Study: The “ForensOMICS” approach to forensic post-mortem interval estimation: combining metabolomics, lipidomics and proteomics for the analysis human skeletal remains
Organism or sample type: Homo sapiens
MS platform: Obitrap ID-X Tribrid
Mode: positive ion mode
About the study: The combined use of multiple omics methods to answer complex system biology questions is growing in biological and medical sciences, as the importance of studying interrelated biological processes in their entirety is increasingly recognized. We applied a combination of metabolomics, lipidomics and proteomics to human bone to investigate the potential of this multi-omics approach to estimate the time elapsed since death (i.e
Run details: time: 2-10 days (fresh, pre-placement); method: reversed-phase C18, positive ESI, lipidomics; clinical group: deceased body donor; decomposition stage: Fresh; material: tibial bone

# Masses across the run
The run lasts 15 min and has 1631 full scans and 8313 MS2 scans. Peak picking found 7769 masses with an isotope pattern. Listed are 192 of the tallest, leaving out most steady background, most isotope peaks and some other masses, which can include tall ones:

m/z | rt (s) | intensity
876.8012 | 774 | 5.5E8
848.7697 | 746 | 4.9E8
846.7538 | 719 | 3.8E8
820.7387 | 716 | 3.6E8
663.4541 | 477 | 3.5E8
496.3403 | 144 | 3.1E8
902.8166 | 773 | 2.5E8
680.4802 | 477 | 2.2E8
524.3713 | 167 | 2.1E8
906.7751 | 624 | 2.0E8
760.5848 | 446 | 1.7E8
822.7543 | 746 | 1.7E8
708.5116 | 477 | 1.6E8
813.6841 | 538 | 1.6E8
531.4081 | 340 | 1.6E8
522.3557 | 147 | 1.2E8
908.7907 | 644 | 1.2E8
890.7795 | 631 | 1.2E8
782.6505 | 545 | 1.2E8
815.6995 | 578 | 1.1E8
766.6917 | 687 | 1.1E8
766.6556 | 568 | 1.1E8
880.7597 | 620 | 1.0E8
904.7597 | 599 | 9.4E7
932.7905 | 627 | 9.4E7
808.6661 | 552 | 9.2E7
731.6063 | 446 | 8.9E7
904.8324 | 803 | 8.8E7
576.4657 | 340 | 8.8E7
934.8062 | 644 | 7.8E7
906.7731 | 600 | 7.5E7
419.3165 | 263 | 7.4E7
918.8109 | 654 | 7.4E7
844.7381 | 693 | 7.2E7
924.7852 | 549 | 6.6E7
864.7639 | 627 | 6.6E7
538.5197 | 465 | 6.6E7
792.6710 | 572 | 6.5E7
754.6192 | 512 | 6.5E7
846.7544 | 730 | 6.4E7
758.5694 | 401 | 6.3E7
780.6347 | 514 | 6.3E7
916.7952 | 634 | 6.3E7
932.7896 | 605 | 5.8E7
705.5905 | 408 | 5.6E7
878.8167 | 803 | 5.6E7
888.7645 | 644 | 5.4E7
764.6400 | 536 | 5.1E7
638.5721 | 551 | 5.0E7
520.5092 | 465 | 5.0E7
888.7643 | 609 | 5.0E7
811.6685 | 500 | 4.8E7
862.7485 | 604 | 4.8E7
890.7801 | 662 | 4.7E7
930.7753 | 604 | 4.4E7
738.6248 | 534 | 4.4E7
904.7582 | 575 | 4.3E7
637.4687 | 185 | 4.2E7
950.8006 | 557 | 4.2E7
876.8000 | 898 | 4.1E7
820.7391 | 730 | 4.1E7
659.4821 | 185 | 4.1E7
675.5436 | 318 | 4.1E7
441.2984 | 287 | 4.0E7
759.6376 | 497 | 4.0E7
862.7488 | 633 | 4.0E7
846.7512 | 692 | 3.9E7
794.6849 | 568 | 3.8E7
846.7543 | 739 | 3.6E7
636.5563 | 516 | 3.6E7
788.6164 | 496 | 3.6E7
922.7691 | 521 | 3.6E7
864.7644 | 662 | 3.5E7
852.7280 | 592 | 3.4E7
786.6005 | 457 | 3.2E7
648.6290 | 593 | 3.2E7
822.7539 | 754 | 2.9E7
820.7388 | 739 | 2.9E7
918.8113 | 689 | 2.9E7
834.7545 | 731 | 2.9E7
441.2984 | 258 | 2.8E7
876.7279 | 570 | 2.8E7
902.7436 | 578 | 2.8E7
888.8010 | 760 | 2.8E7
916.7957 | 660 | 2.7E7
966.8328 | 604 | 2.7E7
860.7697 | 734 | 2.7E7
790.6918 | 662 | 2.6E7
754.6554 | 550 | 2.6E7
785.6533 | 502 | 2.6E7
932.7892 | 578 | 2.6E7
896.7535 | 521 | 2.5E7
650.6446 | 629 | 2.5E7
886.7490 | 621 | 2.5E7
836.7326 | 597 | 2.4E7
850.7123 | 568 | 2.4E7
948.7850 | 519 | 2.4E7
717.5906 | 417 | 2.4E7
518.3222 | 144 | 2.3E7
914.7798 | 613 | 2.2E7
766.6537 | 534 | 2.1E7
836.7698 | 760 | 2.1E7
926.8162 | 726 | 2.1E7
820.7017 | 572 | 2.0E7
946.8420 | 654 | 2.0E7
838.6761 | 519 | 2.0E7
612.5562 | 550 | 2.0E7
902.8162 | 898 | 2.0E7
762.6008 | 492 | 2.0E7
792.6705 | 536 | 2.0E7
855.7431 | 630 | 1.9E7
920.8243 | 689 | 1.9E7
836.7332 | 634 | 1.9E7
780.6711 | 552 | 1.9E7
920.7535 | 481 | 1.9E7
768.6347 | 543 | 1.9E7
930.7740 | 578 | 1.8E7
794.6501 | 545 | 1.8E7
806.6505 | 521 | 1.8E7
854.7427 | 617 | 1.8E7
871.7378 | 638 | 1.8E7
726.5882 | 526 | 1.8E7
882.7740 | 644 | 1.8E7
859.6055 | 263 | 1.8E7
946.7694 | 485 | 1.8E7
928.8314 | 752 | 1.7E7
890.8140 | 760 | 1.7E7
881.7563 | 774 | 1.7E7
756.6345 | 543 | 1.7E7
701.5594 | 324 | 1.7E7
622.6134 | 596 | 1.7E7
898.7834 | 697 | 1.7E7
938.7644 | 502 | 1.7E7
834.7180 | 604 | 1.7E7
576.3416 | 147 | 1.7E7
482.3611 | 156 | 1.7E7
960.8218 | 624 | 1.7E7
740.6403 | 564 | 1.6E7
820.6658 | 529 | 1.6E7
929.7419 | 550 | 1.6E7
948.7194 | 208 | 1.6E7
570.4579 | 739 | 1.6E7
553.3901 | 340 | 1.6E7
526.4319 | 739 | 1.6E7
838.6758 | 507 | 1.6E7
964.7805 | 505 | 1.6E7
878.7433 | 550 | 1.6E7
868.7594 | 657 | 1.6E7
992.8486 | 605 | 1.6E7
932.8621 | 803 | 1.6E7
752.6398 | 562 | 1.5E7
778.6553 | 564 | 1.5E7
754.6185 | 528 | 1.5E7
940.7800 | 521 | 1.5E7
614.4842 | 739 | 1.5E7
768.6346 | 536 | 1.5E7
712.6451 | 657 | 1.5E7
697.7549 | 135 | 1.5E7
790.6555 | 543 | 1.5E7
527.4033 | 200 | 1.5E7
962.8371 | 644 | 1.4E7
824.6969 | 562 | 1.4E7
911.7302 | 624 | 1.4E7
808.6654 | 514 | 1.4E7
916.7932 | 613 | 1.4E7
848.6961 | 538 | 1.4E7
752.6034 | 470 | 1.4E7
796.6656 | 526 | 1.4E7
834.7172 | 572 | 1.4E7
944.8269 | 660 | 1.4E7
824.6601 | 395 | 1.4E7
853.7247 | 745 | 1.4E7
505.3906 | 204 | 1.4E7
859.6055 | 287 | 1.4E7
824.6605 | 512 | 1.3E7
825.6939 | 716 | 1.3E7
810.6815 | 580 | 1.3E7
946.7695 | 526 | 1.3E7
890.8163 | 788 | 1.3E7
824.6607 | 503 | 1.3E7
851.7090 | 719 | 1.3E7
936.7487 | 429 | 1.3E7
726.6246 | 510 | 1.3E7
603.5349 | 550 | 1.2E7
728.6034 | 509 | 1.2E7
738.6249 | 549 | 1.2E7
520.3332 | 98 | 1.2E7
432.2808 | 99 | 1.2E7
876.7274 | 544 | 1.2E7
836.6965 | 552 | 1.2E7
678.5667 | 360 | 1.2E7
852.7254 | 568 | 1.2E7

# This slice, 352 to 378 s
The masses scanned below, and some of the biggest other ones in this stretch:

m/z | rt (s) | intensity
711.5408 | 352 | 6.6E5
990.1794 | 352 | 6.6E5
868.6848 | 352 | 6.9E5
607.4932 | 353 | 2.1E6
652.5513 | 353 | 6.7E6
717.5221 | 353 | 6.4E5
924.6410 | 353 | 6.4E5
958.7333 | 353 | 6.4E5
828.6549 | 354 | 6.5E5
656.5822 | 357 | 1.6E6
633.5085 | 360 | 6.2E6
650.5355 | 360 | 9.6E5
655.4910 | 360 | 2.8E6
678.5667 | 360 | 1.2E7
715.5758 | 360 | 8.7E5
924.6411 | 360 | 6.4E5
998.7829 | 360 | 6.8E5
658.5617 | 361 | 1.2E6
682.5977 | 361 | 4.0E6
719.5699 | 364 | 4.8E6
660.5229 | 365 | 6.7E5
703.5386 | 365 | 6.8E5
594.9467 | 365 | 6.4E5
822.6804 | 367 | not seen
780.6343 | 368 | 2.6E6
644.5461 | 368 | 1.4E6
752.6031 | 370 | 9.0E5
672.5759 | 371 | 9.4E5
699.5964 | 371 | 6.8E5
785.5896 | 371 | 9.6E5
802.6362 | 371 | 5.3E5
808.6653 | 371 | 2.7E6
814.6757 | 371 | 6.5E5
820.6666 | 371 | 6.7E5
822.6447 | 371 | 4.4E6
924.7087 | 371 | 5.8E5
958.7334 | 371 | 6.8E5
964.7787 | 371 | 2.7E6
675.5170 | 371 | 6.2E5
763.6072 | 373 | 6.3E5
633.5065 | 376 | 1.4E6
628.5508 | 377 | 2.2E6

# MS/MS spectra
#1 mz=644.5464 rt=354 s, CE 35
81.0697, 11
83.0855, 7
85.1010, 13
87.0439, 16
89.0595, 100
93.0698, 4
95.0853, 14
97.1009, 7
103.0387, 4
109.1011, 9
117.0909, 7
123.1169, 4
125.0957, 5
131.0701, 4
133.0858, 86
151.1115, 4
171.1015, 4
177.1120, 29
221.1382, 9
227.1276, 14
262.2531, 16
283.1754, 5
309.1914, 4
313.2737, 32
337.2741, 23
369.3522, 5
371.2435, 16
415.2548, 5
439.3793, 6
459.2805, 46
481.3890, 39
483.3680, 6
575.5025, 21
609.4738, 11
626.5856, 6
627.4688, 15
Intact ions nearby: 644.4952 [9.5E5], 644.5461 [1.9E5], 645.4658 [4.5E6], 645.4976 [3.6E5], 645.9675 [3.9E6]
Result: Ion formula probably C37H74NO7+. The spectrum may be mixed.
Assigned peaks: m/z 439.3793 C27H51O4+; m/z 337.2741 C21H37O3+; m/z 313.2737 C19H37O3+; m/z 309.1914 C14H29O7+; m/z 283.1754 C12H27O7+; m/z 262.2531 C18H32N+; m/z 227.1276 C12H19O4+; m/z 131.0701 C6H11O3+; m/z 125.0957 C8H13O+; m/z 123.1169 C9H15+; m/z 117.0909 C6H13O2+; m/z 109.1011 C8H13+; m/z 97.1009 C7H13+; m/z 95.0853 C7H11+; m/z 87.0439 C4H7O2+; m/z 85.1010 C6H13+; m/z 83.0855 C6H11+; m/z 81.0697 C6H9+

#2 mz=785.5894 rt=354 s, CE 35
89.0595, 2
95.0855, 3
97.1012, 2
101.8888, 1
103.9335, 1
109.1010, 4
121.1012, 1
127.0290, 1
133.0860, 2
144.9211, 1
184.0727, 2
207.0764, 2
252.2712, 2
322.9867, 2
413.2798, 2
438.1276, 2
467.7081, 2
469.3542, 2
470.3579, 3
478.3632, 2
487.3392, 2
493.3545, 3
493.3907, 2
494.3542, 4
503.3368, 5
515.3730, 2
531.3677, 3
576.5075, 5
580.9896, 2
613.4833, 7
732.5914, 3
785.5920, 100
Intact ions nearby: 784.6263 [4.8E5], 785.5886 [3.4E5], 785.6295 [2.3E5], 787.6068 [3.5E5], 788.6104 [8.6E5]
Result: Fragments with one fitting formula: 121.1012 C9H13+, 109.1010 C8H13+, 97.1012 C7H13+, 95.0855 C7H11+, 89.0595 C4H9O2+. Often a marker: 89.0595 (polyethylene glycol unit); isomers are possible. No confident formula. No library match.

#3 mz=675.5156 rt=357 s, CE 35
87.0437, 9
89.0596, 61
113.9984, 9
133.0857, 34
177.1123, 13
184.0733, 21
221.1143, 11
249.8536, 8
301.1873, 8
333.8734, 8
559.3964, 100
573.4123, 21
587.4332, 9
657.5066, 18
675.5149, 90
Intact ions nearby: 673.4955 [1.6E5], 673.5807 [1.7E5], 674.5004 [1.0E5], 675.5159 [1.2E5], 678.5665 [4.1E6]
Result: Tentative formulas, best first: C36H71N2O9+, score 0.88. Top candidate: [M+H]+ of C36H70N2O9. Assuming C36H71N2O9+: fragments: 657.5066 C36H69N2O8+, 573.4123 C30H57N2O8+, 559.3964 C29H55N2O8+, 87.0437 C4H7O2+. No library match.

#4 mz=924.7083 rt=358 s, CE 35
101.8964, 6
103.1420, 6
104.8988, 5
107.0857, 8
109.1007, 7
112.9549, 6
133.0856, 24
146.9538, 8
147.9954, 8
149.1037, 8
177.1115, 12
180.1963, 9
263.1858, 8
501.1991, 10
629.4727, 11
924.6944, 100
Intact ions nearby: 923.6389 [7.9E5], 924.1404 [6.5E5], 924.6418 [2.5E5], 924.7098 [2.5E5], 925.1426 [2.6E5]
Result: Fragments with one fitting formula: 109.1007 C8H13+, 107.0857 C8H11+. No confident formula. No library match. The spectrum may be mixed.

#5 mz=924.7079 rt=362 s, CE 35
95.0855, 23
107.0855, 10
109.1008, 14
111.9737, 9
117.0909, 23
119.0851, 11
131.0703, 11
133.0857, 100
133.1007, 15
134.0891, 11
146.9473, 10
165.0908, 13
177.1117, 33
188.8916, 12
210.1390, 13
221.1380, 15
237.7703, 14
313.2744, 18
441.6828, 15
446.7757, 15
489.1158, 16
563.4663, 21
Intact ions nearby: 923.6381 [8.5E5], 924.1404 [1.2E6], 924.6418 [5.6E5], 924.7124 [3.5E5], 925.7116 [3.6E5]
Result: Fragments with one fitting formula: 131.0703 C6H11O3+, 119.0851 C9H11+, 117.0909 C6H13O2+, 109.1008 C8H13+, 107.0855 C8H11+, 95.0855 C7H11+. No confident formula. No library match. The spectrum may be mixed.

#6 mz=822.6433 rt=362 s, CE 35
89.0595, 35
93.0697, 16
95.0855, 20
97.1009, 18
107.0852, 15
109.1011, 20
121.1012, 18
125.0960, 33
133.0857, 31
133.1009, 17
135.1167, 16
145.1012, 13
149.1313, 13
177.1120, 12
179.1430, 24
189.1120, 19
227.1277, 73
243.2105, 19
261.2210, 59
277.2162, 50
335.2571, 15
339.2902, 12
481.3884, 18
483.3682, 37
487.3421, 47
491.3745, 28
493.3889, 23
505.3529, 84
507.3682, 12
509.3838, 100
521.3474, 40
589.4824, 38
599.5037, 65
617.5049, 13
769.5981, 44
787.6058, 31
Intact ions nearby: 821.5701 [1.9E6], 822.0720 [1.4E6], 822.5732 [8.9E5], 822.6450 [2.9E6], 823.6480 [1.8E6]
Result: Ion formula probably C48H88NO9+.
Assigned peaks: m/z 787.6058 C48H83O8+; m/z 769.5981 C48H81O7+; m/z 599.5037 C39H67O4+; m/z 589.4824 C37H65O5+; m/z 521.3474 C30H49O7+; m/z 509.3838 C30H53O6+; m/z 507.3682 C30H51O6+; m/z 505.3529 C30H49O6+; m/z 493.3889 C30H53O5+; m/z 491.3745 C30H51O5+; m/z 483.3682 C28H51O6+; m/z 481.3884 C29H53O5+; m/z 339.2902 C21H39O3+; m/z 335.2571 C21H35O3+; m/z 277.2162 C18H29O2+; m/z 261.2210 C18H29O+; m/z 243.2105 C18H27+; m/z 227.1277 C12H19O4+; m/z 189.1120 C9H17O4+; m/z 179.1430 C12H19O+; m/z 149.1313 C11H17+; m/z 145.1012 C11H13+; m/z 135.1167 C10H15+; m/z 125.0960 C8H13O+; m/z 121.1012 C9H13+; m/z 109.1011 C8H13+; m/z 107.0852 C8H11+; m/z 97.1009 C7H13+; m/z 95.0855 C7H11+; m/z 93.0697 C7H9+

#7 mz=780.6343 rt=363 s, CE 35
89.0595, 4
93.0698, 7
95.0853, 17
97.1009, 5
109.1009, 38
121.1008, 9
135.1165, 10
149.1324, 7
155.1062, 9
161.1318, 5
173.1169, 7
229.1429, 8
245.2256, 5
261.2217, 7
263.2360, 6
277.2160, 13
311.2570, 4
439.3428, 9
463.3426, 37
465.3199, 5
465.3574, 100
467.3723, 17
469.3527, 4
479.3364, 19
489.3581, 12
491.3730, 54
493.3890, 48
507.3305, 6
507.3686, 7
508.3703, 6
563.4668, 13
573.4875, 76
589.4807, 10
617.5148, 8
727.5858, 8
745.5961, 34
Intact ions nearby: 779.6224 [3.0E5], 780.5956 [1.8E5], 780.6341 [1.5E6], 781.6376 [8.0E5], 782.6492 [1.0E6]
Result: Ion formula probably C46H86NO8+.
Assigned peaks: m/z 745.5961 C46H81O7+; m/z 727.5858 C46H79O6+; m/z 617.5148 C39H69O5+; m/z 589.4807 C37H65O5+; m/z 573.4875 C37H65O4+; m/z 563.4668 C35H63O5+; m/z 507.3686 C30H51O6+; m/z 493.3890 C30H53O5+; m/z 491.3730 C30H51O5+; m/z 479.3364 C28H47O6+; m/z 469.3527 C27H49O6+; m/z 467.3723 C28H51O5+; m/z 465.3574 C28H49O5+; m/z 465.3199 C27H45O6+; m/z 463.3426 C28H47O5+; m/z 439.3428 C26H47O5+; m/z 311.2570 C19H35O3+; m/z 277.2160 C18H29O2+; m/z 263.2360 C18H31O+; m/z 261.2217 C18H29O+; m/z 245.2256 C18H29+; m/z 229.1429 C12H21O4+; m/z 173.1169 C9H17O3+; m/z 161.1318 C12H17+; m/z 155.1062 C9H15O2+; m/z 149.1324 C11H17+; m/z 135.1165 C10H15+; m/z 121.1008 C9H13+; m/z 109.1009 C8H13+; m/z 97.1009 C7H13+; m/z 95.0853 C7H11+; m/z 93.0698 C7H9+

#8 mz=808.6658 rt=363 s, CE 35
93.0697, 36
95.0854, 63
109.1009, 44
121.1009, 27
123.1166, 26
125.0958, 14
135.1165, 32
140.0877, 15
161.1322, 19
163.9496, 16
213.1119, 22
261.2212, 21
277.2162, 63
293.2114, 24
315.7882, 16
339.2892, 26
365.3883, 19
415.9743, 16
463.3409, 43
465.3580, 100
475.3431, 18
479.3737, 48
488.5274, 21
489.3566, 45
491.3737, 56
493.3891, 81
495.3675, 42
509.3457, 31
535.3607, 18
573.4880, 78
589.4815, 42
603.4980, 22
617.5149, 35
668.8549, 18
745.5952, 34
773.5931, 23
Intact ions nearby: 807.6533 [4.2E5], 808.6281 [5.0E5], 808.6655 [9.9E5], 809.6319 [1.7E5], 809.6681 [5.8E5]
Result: Ion formula probably C48H90NO8+.
Assigned peaks: m/z 745.5952 C46H81O7+; m/z 617.5149 C39H69O5+; m/z 603.4980 C38H67O5+; m/z 589.4815 C37H65O5+; m/z 573.4880 C37H65O4+; m/z 509.3457 C29H49O7+; m/z 495.3675 C29H51O6+; m/z 493.3891 C30H53O5+; m/z 491.3737 C30H51O5+; m/z 479.3737 C29H51O5+; m/z 465.3580 C28H49O5+; m/z 463.3409 C28H47O5+; m/z 339.2892 C21H39O3+; m/z 293.2114 C18H29O3+; m/z 277.2162 C18H29O2+; m/z 261.2212 C18H29O+; m/z 213.1119 C11H17O4+; m/z 161.1322 C12H17+; m/z 135.1165 C10H15+; m/z 125.0958 C8H13O+; m/z 123.1166 C9H15+; m/z 121.1009 C9H13+; m/z 109.1009 C8H13+; m/z 95.0854 C7H11+; m/z 93.0697 C7H9+

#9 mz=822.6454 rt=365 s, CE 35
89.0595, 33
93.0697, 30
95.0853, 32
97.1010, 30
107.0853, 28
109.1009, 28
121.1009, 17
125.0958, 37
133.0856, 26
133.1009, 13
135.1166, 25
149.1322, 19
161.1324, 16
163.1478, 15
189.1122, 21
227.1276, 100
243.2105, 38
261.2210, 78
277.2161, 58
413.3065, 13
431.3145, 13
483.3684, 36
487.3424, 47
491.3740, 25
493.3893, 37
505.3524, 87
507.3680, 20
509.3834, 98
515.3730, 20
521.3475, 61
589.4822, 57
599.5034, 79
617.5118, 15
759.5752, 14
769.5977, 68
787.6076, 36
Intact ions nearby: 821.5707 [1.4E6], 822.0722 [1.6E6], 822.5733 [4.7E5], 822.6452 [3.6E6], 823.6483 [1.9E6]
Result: Ion formula probably C48H88NO9+.
Assigned peaks: m/z 787.6076 C48H83O8+; m/z 769.5977 C48H81O7+; m/z 759.5752 C46H79O8+; m/z 617.5118 C39H69O5+; m/z 599.5034 C39H67O4+; m/z 589.4822 C37H65O5+; m/z 521.3475 C30H49O7+; m/z 509.3834 C30H53O6+; m/z 507.3680 C30H51O6+; m/z 505.3524 C30H49O6+; m/z 493.3893 C30H53O5+; m/z 491.3740 C30H51O5+; m/z 483.3684 C28H51O6+; m/z 431.3145 C27H43O4+; m/z 413.3065 C30H39N+•; m/z 277.2161 C18H29O2+; m/z 261.2210 C18H29O+; m/z 243.2105 C18H27+; m/z 227.1276 C12H19O4+; m/z 189.1122 C9H17O4+; m/z 163.1478 C12H19+; m/z 161.1324 C12H17+; m/z 149.1322 C11H17+; m/z 135.1166 C10H15+; m/z 125.0958 C8H13O+; m/z 121.1009 C9H13+; m/z 109.1009 C8H13+; m/z 107.0853 C8H11+; m/z 97.1010 C7H13+; m/z 95.0853 C7H11+; m/z 93.0697 C7H9+

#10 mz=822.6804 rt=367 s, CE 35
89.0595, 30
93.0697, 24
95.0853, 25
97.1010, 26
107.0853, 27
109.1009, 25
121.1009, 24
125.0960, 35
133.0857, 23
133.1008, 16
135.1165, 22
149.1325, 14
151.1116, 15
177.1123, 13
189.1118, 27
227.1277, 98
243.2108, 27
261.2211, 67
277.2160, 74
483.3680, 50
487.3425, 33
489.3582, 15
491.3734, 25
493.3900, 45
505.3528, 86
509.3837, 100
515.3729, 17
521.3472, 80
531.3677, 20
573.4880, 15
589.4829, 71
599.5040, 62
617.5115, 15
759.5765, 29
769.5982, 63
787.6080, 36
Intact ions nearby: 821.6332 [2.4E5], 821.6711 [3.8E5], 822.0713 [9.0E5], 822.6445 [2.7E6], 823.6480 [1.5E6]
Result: Ion formula probably C49H92NO8+.
Assigned peaks: m/z 617.5115 C39H69O5+; m/z 589.4829 C37H65O5+; m/z 573.4880 C37H65O4+; m/z 509.3837 C30H53O6+; m/z 493.3900 C30H53O5+; m/z 491.3734 C30H51O5+; m/z 483.3680 C28H51O6+; m/z 277.2160 C18H29O2+; m/z 261.2211 C18H29O+; m/z 243.2108 C18H27+; m/z 227.1277 C12H19O4+; m/z 189.1118 C9H17O4+; m/z 151.1116 C10H15O+; m/z 149.1325 C11H17+; m/z 135.1165 C10H15+; m/z 125.0960 C8H13O+; m/z 121.1009 C9H13+; m/z 109.1009 C8H13+; m/z 107.0853 C8H11+; m/z 97.1010 C7H13+; m/z 95.0853 C7H11+; m/z 93.0697 C7H9+

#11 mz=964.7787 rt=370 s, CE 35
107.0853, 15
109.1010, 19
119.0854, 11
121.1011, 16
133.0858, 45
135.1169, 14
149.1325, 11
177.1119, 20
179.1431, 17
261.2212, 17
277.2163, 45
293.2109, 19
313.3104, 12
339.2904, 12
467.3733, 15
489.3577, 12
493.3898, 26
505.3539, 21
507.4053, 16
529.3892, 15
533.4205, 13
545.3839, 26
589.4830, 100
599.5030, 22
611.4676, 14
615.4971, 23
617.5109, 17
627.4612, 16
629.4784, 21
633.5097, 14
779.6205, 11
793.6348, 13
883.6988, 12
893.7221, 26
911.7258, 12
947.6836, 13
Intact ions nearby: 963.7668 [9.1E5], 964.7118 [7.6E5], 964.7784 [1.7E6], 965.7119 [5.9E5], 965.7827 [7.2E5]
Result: Fragments with one fitting formula: 149.1325 C11H17+, 135.1169 C10H15+, 121.1011 C9H13+, 119.0854 C9H11+, 109.1010 C8H13+, 107.0853 C8H11+. No confident formula. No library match.

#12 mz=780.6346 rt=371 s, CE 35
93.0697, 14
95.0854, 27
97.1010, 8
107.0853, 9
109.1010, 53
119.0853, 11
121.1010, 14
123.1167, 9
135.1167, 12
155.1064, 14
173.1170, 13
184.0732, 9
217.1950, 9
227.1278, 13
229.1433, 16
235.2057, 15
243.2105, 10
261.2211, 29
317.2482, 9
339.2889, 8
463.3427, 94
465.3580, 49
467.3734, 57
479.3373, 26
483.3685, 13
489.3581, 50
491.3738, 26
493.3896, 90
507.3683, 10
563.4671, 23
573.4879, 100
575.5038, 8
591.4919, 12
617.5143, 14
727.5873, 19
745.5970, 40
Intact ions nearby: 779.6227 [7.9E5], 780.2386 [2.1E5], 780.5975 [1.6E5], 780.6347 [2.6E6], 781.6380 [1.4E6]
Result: Ion formula probably C46H86NO8+.
Assigned peaks: m/z 745.5970 C46H81O7+; m/z 727.5873 C46H79O6+; m/z 617.5143 C39H69O5+; m/z 575.5038 C37H67O4+; m/z 573.4879 C37H65O4+; m/z 563.4671 C35H63O5+; m/z 507.3683 C30H51O6+; m/z 493.3896 C30H53O5+; m/z 491.3738 C30H51O5+; m/z 483.3685 C28H51O6+; m/z 479.3373 C28H47O6+; m/z 467.3734 C28H51O5+; m/z 465.3580 C28H49O5+; m/z 463.3427 C28H47O5+; m/z 339.2889 C21H39O3+; m/z 317.2482 C21H33O2+; m/z 261.2211 C18H29O+; m/z 243.2105 C18H27+; m/z 235.2057 C16H27O+; m/z 229.1433 C12H21O4+; m/z 227.1278 C12H19O4+; m/z 217.1950 C16H25+; m/z 173.1170 C9H17O3+; m/z 155.1064 C9H15O2+; m/z 135.1167 C10H15+; m/z 123.1167 C9H15+; m/z 121.1010 C9H13+; m/z 119.0853 C9H11+; m/z 109.1010 C8H13+; m/z 107.0853 C8H11+; m/z 97.1010 C7H13+; m/z 95.0854 C7H11+; m/z 93.0697 C7H9+

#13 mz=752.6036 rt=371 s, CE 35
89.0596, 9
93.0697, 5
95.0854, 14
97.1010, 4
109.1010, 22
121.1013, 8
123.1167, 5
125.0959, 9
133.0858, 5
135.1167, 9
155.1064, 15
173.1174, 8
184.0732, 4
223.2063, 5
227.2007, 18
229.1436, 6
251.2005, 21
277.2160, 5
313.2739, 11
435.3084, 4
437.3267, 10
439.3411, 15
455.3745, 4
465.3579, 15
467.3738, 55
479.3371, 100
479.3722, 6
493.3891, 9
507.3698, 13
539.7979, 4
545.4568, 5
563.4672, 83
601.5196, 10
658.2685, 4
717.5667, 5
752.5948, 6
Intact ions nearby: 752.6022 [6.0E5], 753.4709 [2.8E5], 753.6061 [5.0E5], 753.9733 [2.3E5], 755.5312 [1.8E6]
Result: Ion formula probably C44H82NO8+.
Assigned peaks: m/z 752.5948 C44H82NO8+ precursor; m/z 717.5667 C44H77O7+; m/z 601.5196 C39H69O4+; m/z 563.4672 C35H63O5+; m/z 545.4568 C35H61O4+; m/z 493.3891 C30H53O5+; m/z 479.3722 C29H51O5+; m/z 479.3371 C28H47O6+; m/z 467.3738 C28H51O5+; m/z 465.3579 C28H49O5+; m/z 455.3745 C27H51O5+; m/z 439.3411 C26H47O5+; m/z 437.3267 C26H45O5+; m/z 435.3084 C26H43O5+; m/z 313.2739 C19H37O3+; m/z 277.2160 C18H29O2+; m/z 251.2005 C16H27O2+; m/z 229.1436 C12H21O4+; m/z 227.2007 C14H27O2+; m/z 223.2063 C15H27O+; m/z 173.1174 C9H17O3+; m/z 155.1064 C9H15O2+; m/z 135.1167 C10H15+; m/z 125.0959 C8H13O+; m/z 123.1167 C9H15+; m/z 121.1013 C9H13+; m/z 109.1010 C8H13+; m/z 97.1010 C7H13+; m/z 95.0854 C7H11+; m/z 93.0697 C7H9+

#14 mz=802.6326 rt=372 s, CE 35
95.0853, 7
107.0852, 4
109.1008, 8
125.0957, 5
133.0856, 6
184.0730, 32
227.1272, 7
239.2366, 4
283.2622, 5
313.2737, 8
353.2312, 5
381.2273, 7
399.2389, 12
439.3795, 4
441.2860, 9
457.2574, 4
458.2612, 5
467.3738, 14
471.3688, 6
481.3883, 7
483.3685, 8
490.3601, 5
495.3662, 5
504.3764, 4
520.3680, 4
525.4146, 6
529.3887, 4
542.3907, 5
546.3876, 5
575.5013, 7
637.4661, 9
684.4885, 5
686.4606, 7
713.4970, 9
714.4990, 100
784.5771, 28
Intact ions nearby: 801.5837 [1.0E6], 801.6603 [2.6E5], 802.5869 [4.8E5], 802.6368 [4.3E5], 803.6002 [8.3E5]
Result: Ion formula probably C45H89NO8P+. This scan alone may not settle the call. The spectrum may be mixed.

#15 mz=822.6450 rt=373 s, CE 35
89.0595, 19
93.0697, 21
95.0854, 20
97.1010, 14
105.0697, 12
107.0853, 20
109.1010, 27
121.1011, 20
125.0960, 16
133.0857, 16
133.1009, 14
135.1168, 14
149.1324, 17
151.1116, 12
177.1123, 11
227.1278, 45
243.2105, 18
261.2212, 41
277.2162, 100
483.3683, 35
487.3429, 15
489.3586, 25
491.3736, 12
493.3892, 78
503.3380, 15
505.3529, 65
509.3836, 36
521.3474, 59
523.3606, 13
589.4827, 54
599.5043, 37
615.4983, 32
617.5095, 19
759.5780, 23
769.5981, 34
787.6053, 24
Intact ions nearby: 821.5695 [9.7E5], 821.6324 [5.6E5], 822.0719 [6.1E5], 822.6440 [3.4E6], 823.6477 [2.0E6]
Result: Ion formula probably C48H88NO9+.
Assigned peaks: m/z 787.6053 C48H83O8+; m/z 769.5981 C48H81O7+; m/z 759.5780 C46H79O8+; m/z 615.4983 C39H67O5+; m/z 599.5043 C39H67O4+; m/z 589.4827 C37H65O5+; m/z 523.3606 C30H51O7+; m/z 521.3474 C30H49O7+; m/z 509.3836 C30H53O6+; m/z 505.3529 C30H49O6+; m/z 493.3892 C30H53O5+; m/z 491.3736 C30H51O5+; m/z 489.3586 C30H49O5+; m/z 483.3683 C28H51O6+; m/z 277.2162 C18H29O2+; m/z 261.2212 C18H29O+; m/z 243.2105 C18H27+; m/z 227.1278 C12H19O4+; m/z 151.1116 C10H15O+; m/z 149.1324 C11H17+; m/z 135.1168 C10H15+; m/z 125.0960 C8H13O+; m/z 121.1011 C9H13+; m/z 109.1010 C8H13+; m/z 107.0853 C8H11+; m/z 105.0697 C8H9+; m/z 97.1010 C7H13+; m/z 95.0854 C7H11+; m/z 93.0697 C7H9+

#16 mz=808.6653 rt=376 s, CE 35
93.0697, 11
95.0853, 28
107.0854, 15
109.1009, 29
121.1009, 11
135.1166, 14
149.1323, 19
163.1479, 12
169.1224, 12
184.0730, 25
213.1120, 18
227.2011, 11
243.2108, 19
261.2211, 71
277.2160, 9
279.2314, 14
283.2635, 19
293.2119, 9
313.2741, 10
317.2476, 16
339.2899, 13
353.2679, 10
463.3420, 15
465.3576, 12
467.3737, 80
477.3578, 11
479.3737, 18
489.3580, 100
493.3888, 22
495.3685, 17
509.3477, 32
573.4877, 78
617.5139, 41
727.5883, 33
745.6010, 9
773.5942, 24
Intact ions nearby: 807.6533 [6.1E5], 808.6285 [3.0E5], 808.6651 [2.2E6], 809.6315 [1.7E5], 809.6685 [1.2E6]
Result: Fragments with one fitting formula: 169.1224 C10H17O2+, 163.1479 C12H19+, 149.1323 C11H17+, 135.1166 C10H15+, 121.1009 C9H13+, 109.1009 C8H13+, 107.0854 C8H11+, 95.0853 C7H11+, 93.0697 C7H9+. No confident formula. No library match.

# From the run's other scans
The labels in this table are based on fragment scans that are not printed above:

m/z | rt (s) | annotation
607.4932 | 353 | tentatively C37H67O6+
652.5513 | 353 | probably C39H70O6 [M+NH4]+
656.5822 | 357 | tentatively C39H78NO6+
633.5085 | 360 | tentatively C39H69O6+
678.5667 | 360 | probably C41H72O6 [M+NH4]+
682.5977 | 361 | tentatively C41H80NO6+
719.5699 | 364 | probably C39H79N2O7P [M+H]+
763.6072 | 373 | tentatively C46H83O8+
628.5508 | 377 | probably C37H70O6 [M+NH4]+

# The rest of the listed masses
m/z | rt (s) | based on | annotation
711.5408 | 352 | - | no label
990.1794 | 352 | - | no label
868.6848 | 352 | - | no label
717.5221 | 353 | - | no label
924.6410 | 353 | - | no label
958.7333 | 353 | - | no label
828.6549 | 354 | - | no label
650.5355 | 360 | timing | probably [M+NH4]+ of the molecule that gives 633.5085 (tentatively C39H68O6)
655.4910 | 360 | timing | probably [M+Na]+ of the molecule that gives 633.5085 (tentatively C39H68O6)
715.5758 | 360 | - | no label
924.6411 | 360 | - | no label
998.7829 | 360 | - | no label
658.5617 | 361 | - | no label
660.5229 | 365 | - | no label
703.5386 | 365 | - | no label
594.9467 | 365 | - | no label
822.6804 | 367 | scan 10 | tentatively C49H92NO8+ (not in the survey scan, so doubtful)
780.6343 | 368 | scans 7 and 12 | tentatively C46H86NO8+
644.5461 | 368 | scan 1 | tentatively C37H74NO7+ (the spectrum may be mixed)
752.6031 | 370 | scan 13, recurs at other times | tentatively C44H82NO8+ (perhaps background, or a peak's tail)
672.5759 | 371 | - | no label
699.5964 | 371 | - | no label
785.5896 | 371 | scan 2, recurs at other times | no label (perhaps background, or a peak's tail)
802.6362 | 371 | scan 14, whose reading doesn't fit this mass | no label
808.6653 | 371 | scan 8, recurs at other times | tentatively C48H90NO8+ (perhaps background, or a peak's tail)
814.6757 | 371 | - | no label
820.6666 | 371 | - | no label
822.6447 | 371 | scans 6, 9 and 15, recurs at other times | tentatively C48H88NO9+ (perhaps background, or a peak's tail)
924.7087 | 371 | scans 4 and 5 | no label
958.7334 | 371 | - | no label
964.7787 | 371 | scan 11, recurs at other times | no label (perhaps background, or a peak's tail)
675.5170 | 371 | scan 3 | no label
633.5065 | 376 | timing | probably [M+Na]+ of the molecule that gives 628.5508 (C37H70O6)

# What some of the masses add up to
- At 360 s, 3 masses probably come from one molecule, C39H68O6: 633.5085 [M+H]+, 655.4910 [M+Na]+ and 650.5355 [M+NH4]+.
- At 377 s, 2 masses probably come from one molecule, C37H70O6: 628.5508 [M+NH4]+ and 633.5065 [M+Na]+.